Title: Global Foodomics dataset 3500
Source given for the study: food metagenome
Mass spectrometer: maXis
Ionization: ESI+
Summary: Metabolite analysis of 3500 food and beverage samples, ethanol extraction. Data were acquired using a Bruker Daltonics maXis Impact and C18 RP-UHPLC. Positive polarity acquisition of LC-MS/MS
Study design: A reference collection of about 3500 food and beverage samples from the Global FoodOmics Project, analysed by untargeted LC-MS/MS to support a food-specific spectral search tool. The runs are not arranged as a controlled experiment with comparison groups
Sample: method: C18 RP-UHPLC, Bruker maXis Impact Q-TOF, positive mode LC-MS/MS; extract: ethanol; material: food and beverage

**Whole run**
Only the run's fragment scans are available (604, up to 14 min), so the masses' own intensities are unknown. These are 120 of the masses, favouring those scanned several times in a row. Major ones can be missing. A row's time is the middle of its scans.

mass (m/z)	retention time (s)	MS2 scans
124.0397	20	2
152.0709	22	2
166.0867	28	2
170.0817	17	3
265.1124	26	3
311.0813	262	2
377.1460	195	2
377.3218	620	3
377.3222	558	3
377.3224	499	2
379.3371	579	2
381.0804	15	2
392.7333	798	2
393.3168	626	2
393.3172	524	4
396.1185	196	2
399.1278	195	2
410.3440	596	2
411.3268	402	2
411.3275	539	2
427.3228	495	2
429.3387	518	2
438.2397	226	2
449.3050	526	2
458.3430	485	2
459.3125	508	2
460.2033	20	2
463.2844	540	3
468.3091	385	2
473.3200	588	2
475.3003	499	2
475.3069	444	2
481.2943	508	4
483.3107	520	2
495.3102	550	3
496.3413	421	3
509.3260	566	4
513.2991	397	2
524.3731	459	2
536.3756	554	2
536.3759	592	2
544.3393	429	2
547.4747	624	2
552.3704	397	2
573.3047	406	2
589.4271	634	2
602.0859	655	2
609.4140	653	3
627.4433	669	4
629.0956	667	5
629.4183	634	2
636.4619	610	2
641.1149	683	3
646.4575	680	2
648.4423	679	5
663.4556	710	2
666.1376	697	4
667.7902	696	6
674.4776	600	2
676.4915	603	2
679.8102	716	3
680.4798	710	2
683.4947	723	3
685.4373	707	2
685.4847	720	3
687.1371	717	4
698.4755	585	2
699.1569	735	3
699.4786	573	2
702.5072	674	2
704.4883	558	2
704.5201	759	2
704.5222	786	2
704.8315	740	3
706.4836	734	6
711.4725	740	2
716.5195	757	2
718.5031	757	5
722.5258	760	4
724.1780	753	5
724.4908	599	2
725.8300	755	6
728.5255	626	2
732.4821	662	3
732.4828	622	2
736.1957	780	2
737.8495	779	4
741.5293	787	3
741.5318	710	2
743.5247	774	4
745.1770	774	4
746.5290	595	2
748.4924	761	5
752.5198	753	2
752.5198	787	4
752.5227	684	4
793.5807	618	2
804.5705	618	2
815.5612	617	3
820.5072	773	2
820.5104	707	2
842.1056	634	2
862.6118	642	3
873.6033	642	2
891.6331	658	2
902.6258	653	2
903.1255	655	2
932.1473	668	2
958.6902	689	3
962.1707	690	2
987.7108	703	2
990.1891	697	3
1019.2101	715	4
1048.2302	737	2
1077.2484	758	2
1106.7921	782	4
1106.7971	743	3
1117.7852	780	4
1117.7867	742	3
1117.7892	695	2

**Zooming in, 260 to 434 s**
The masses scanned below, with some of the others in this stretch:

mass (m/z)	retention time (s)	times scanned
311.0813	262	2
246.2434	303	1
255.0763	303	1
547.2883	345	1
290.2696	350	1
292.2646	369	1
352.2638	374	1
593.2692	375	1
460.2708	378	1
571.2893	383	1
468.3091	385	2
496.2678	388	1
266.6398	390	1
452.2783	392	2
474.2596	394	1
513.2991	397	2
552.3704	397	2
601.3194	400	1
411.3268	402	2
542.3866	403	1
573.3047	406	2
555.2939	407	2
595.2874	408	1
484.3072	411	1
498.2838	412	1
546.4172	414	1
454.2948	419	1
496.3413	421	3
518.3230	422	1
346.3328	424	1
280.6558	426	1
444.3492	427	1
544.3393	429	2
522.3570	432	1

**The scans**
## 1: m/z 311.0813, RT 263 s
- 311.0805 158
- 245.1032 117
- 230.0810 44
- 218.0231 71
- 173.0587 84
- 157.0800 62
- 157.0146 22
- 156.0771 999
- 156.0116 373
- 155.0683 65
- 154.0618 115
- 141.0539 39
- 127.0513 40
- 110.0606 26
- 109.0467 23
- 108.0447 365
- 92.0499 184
Peaks explained: 156.0771 C6H10N3O2+, 156.0116 C6H6NO2S+, 108.0447 C6H6NO+, 92.0499 C6H6N+. [M+H]+ of C12H14N4O4S, probably Sulfadimethoxine, COc1cc(NS(=O)(=O)c2ccc(N)cc2)nc(OC)n1. Likely class: Benzene and substituted derivatives.
Structure candidates for C12H14N4O4S [M+H]+, most likely first:
- Sulfadimethoxine, COc1cc(NS(=O)(=O)c2ccc(N)cc2)nc(OC)n1 0.79
- sulphamoprine, COc1cc(OC)nc(NS(=O)(=O)c2ccc(N)cc2)n1 0.09
- Sulfadoxine, COc1ncnc(NS(=O)(=O)c2ccc(N)cc2)c1OC 0.05
- something else 0.07

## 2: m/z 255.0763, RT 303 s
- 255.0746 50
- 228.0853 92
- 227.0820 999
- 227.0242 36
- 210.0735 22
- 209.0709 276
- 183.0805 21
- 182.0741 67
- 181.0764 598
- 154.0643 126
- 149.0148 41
Ion C14H11N2O3+, likely [M+H]+ of C14H10N2O3; structure open.
Structure candidates for C14H10N2O3 [M+H]+, most likely first:
- 9H-Pyrido(3,4-b)indole-3-carboxylic acid, 1-acetyl-, CC(=O)c1nc(C(=O)O)cc2c1[nH]c1ccccc12 0.15
- O=C(O)c1cc2c([nH]c3ccccc32)c(C=CO)n1 (in silico) 0.10
- something else 0.75

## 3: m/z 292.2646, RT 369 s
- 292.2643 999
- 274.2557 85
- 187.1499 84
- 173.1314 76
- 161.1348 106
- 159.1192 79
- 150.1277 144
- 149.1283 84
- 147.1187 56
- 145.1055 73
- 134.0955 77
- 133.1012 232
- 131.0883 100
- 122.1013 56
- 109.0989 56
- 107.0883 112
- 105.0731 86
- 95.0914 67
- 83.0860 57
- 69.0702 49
Low-mass fragments fit 150.1277 C10H16N+, 133.1012 C10H13+, 83.0860 C6H11+, 69.0702 C5H9+. No confident formula. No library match.

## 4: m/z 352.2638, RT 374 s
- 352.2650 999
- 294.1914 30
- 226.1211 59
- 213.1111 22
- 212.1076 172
Ion formula probably C24H34NO+.
Structure candidates for C24H33NO [M+H]+, most likely first:
- 1-(4-decoxyphenyl)-N-(4-methylphenyl)methanimine, CCCCCCCCCCOc1ccc(C=Nc2ccc(C)cc2)cc1 0.21
- something else 0.79

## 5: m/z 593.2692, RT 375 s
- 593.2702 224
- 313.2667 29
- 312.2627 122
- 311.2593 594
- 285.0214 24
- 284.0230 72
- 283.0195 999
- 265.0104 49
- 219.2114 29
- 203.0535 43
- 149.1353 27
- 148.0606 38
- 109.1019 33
Ion C25H47NaO12P+, likely [M+Na]+ of C25H47O12P; structure open. Likely class: Glycerophospholipids.

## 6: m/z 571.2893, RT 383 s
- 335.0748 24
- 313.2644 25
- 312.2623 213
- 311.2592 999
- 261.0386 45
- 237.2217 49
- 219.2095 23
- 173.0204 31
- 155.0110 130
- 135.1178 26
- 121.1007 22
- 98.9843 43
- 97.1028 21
Assigned product ions: 311.2592 C19H35O3+, 237.2217 C16H29O+, 155.0110 C3H8O5P+. A weak lead: LPI 16:1, C25H47O12P, [M+H]+.

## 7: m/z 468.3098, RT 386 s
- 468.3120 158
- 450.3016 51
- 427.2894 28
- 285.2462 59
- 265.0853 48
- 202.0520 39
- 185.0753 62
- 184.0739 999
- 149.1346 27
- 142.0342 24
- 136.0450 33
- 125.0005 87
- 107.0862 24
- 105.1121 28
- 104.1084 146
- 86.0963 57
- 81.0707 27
Fragment formulas: 184.0739 C5H15NO4P+, 125.0005 C2H6O4P+. [M+H]+ of LPC 14:0, C22H46NO7P (rule-based lipid annotation).

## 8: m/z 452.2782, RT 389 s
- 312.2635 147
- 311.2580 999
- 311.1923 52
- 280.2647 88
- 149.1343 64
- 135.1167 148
Fragment formulas: 311.2580 C19H35O3+, 280.2647 C18H34NO+, 135.1167 C10H15+. LPE 16:1, C21H42NO7P, [M+H]+; lysophosphatidylethanolamine by its class-specific fragments.

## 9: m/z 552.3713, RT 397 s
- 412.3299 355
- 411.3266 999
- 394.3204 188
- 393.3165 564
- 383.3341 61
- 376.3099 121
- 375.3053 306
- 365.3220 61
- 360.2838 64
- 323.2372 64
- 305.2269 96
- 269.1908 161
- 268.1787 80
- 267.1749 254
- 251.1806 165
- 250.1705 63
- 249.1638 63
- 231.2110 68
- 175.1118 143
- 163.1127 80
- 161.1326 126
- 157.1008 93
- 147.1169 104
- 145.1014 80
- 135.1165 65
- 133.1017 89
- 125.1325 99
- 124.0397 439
Low-mass fragments fit 161.1326 C12H17+, 147.1169 C11H15+, 145.1014 C11H13+, 133.1017 C10H13+, 125.1325 C9H17+. No confident formula. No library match.

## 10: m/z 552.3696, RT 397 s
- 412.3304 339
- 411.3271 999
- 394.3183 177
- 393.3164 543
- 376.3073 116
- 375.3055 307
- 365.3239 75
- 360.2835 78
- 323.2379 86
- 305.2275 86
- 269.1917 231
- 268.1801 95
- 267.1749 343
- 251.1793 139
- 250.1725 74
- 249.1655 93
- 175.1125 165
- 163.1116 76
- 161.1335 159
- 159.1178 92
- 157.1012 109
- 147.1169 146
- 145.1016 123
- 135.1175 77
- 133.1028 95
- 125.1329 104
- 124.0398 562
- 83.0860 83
Low-mass fragments fit 161.1335 C12H17+, 157.1012 C12H13+, 147.1169 C11H15+, 145.1016 C11H13+, 124.0398 C6H6NO2+. No confident formula. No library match.

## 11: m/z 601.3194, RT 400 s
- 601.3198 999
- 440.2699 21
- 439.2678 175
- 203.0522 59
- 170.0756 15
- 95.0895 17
Precursor loses C6H10O5 to 439.2678. Peaks explained: 439.2678 C22H40NaO7+, 203.0522 C6H12NaO6+. Ion formula probably C28H50NaO12+.
Structure candidates for C28H50O12 [M+Na]+, most likely first:
- CCCCCCCC=CCCCCCCC(=O)OCC1OC(OC2OC(CO)C(O)C(O)C2O)C(O)C(O)C1O 0.35
- CCCCCCC=CCCCCCCCC(=O)OCC1OC(OC2(CO)OC(CO)C(O)C2O)C(O)C(O)C1O 0.08
- something else 0.57

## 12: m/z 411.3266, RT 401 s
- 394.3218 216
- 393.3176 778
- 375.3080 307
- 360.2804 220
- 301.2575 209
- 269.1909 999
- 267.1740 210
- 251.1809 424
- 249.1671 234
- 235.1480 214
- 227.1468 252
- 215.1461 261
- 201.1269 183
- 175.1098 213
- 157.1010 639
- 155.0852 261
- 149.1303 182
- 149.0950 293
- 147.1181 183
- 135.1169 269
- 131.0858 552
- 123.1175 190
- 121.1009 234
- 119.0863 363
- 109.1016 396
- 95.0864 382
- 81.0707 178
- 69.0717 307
Peaks explained: 393.3176 C28H41O+, 269.1909 C19H25O+, 251.1809 C19H23+, 157.1010 C12H13+, 131.0858 C10H11+, 109.1016 C8H13+. The ion is C28H43O2+.

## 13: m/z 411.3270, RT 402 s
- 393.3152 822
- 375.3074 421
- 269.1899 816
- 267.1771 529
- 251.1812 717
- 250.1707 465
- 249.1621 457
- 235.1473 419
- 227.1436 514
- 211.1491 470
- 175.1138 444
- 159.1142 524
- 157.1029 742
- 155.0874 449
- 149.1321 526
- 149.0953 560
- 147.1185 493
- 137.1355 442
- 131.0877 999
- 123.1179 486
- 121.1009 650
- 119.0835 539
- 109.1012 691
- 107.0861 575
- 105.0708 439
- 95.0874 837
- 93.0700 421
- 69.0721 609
Precursor loses 2 H2O to 375.3074. Assigned ions: 393.3152 C28H41O+, 269.1899 C19H25O+. Ion formula probably C28H43O2+.

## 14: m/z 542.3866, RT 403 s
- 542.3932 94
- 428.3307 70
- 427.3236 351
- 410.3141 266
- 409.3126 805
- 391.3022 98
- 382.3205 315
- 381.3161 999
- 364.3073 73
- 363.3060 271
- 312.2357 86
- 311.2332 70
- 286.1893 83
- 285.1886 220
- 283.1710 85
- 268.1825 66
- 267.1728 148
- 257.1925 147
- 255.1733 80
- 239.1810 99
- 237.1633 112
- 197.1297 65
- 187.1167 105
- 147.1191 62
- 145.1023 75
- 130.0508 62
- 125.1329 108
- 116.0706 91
Ion formula probably C33H52NO5+.

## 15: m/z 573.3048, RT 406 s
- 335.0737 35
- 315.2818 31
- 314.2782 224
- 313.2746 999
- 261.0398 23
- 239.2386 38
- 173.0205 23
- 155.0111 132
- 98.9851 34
Likely the lipid LPI 16:0 (C25H49O12P, [M+H]+).

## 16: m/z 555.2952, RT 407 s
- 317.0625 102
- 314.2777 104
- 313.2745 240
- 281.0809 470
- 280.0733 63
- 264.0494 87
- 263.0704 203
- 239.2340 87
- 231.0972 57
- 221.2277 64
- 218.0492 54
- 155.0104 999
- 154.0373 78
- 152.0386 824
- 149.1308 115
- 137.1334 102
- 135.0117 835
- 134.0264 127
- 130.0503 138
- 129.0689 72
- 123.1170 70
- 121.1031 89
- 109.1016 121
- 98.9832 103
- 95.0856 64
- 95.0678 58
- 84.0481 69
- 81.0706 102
A weak lead: LPI 16:0, C25H49O12P, [M+H-H2O]+. A better scan would help confirm this.

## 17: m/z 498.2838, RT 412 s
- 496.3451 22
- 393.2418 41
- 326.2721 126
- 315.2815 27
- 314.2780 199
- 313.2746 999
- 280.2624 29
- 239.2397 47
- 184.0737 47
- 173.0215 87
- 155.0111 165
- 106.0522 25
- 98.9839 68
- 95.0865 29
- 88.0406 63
Assigned ions: 313.2746 C19H37O3+, 155.0111 C3H8O5P+. The ion is C22H45NO9P+. Likely class: Glycerophospholipids.

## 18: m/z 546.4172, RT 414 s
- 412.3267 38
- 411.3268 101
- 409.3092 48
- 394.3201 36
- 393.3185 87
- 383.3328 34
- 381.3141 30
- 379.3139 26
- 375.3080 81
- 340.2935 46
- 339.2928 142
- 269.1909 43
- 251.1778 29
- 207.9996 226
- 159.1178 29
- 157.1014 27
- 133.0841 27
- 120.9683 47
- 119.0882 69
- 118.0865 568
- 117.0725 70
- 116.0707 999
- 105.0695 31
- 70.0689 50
Peaks explained: 411.3268 C28H43O2+, 269.1909 C19H25O+, 118.0865 C5H12NO2+, 116.0707 C5H10NO2+. Ion formula probably C33H56NO5+.

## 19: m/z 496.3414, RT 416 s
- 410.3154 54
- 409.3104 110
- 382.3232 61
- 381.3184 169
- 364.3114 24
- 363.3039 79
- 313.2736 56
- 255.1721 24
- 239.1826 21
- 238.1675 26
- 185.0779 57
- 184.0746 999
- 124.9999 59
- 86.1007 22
Assigned ions: 409.3104 C21H46O5P+, 363.3039 C20H44O3P+, 184.0746 C5H15NO4P+. The ion is C24H51NO7P+. Likely class: Glycerophospholipids.

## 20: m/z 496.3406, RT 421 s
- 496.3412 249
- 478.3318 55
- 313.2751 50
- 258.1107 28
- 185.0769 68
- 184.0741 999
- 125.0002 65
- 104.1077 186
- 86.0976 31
Assigned ions: 184.0741 C5H15NO4P+, 104.1077 C5H14NO+. Fragments are those of a lysophosphatidylcholine. Mass fits LPC 16:0, C24H50NO7P, as [M+H]+. Branching and the place of the chain on the backbone are not determined.

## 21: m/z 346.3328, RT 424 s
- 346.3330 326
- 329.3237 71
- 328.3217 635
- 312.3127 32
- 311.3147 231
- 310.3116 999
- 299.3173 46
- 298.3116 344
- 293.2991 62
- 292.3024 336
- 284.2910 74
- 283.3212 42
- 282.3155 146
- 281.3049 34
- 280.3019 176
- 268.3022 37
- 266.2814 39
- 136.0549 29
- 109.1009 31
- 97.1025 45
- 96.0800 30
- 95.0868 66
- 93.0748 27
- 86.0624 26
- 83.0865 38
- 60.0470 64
Peaks explained: 328.3217 C20H42NO2+, 310.3116 C20H40NO+, 298.3116 C19H40NO+, 292.3024 C20H38N+. Ion C20H44NO3+, likely [M+H]+ of C20H43NO3; structure open.

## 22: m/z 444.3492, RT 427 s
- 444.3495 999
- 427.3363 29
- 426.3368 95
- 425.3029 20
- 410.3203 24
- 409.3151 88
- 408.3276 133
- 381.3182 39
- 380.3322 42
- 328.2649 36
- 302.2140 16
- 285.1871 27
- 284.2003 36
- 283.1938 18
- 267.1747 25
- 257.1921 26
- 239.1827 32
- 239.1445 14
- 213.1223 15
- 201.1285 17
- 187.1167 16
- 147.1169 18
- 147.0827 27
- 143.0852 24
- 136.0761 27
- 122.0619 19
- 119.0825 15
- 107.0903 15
Fragments: 426.3368 C28H44NO2+, 408.3276 C28H42NO+, 381.3182 C27H41O+, 380.3322 C27H42N+. The ion is C28H46NO3+.

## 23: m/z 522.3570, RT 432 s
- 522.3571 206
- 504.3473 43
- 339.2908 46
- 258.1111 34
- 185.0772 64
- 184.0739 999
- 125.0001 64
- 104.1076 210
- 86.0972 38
Assigned product ions: 184.0739 C5H15NO4P+, 125.0001 C2H6O4P+, 104.1076 C5H14NO+. Fragments are those of a lysophosphatidylcholine. Mass fits LPC 18:1, C26H52NO7P, as [M+H]+. The chain is known only by its carbons and double bonds.

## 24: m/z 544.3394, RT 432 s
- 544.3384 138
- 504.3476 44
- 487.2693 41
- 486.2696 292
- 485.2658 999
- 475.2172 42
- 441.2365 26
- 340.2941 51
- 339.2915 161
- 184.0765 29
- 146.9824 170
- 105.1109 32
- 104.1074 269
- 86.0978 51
Elutes with scan 23, and together they fit one molecule, C26H52NO7P, as [M+H]+ there and [M+Na]+ here. So this ion is probably C26H52NNaO7P+.

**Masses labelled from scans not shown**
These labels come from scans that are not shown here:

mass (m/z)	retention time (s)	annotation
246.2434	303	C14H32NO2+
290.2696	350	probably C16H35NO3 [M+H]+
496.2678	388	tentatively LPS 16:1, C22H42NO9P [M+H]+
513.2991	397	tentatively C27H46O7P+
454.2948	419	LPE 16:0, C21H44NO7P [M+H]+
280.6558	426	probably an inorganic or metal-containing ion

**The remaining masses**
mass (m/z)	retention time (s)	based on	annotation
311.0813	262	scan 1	likely Sulfadimethoxine, C12H14N4O4S [M+H]+, often an added standard
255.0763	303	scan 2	probably C14H10N2O3 [M+H]+
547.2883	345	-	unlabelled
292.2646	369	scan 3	unlabelled
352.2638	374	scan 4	tentatively C24H34NO+
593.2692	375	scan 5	probably C25H47O12P [M+Na]+
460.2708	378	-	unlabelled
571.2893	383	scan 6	tentatively LPI 16:1, C25H47O12P [M+H]+
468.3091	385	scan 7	LPC 14:0, C22H46NO7P [M+H]+
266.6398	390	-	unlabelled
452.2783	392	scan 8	LPE 16:1, C21H42NO7P [M+H]+
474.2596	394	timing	probably [M+Na]+ of the molecule that gives 452.2783 (LPE 16:1)
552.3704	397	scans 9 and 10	unlabelled
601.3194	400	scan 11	tentatively C28H50NaO12+
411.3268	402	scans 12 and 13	C28H43O2+
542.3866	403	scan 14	tentatively C33H52NO5+
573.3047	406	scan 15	likely LPI 16:0, C25H49O12P [M+H]+
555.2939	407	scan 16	tentatively LPI 16:0, C25H49O12P [M+H-H2O]+
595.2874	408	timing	probably [M+Na]+ of the molecule that gives 573.3047 (likely LPI 16:0)
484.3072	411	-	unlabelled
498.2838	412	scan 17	C22H45NO9P+
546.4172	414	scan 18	tentatively C33H56NO5+
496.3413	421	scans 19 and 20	LPC 16:0, C24H50NO7P [M+H]+
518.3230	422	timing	probably [M+Na]+ of the molecule that gives 496.3413 (LPC 16:0)
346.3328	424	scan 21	probably C20H43NO3 [M+H]+
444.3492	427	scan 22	C28H46NO3+
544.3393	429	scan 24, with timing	probably [M+Na]+ of the molecule that gives 522.3570 (LPC 18:1)
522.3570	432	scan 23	LPC 18:1, C26H52NO7P [M+H]+

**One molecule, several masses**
- At 392 s, 2 masses probably come from one molecule, LPE 16:1 (C21H42NO7P): 452.2783 [M+H]+ and 474.2596 [M+Na]+.
- At 406 s, 2 masses probably come from one molecule, likely LPI 16:0 (C25H49O12P): 573.3047 [M+H]+ and 595.2874 [M+Na]+.
- At 421 s, 2 masses probably come from one molecule, LPC 16:0 (C24H50NO7P): 496.3413 [M+H]+ and 518.3230 [M+Na]+.
- At 432 s, 2 masses probably come from one molecule, LPC 18:1 (C26H52NO7P): 522.3570 [M+H]+ and 544.3393 [M+Na]+.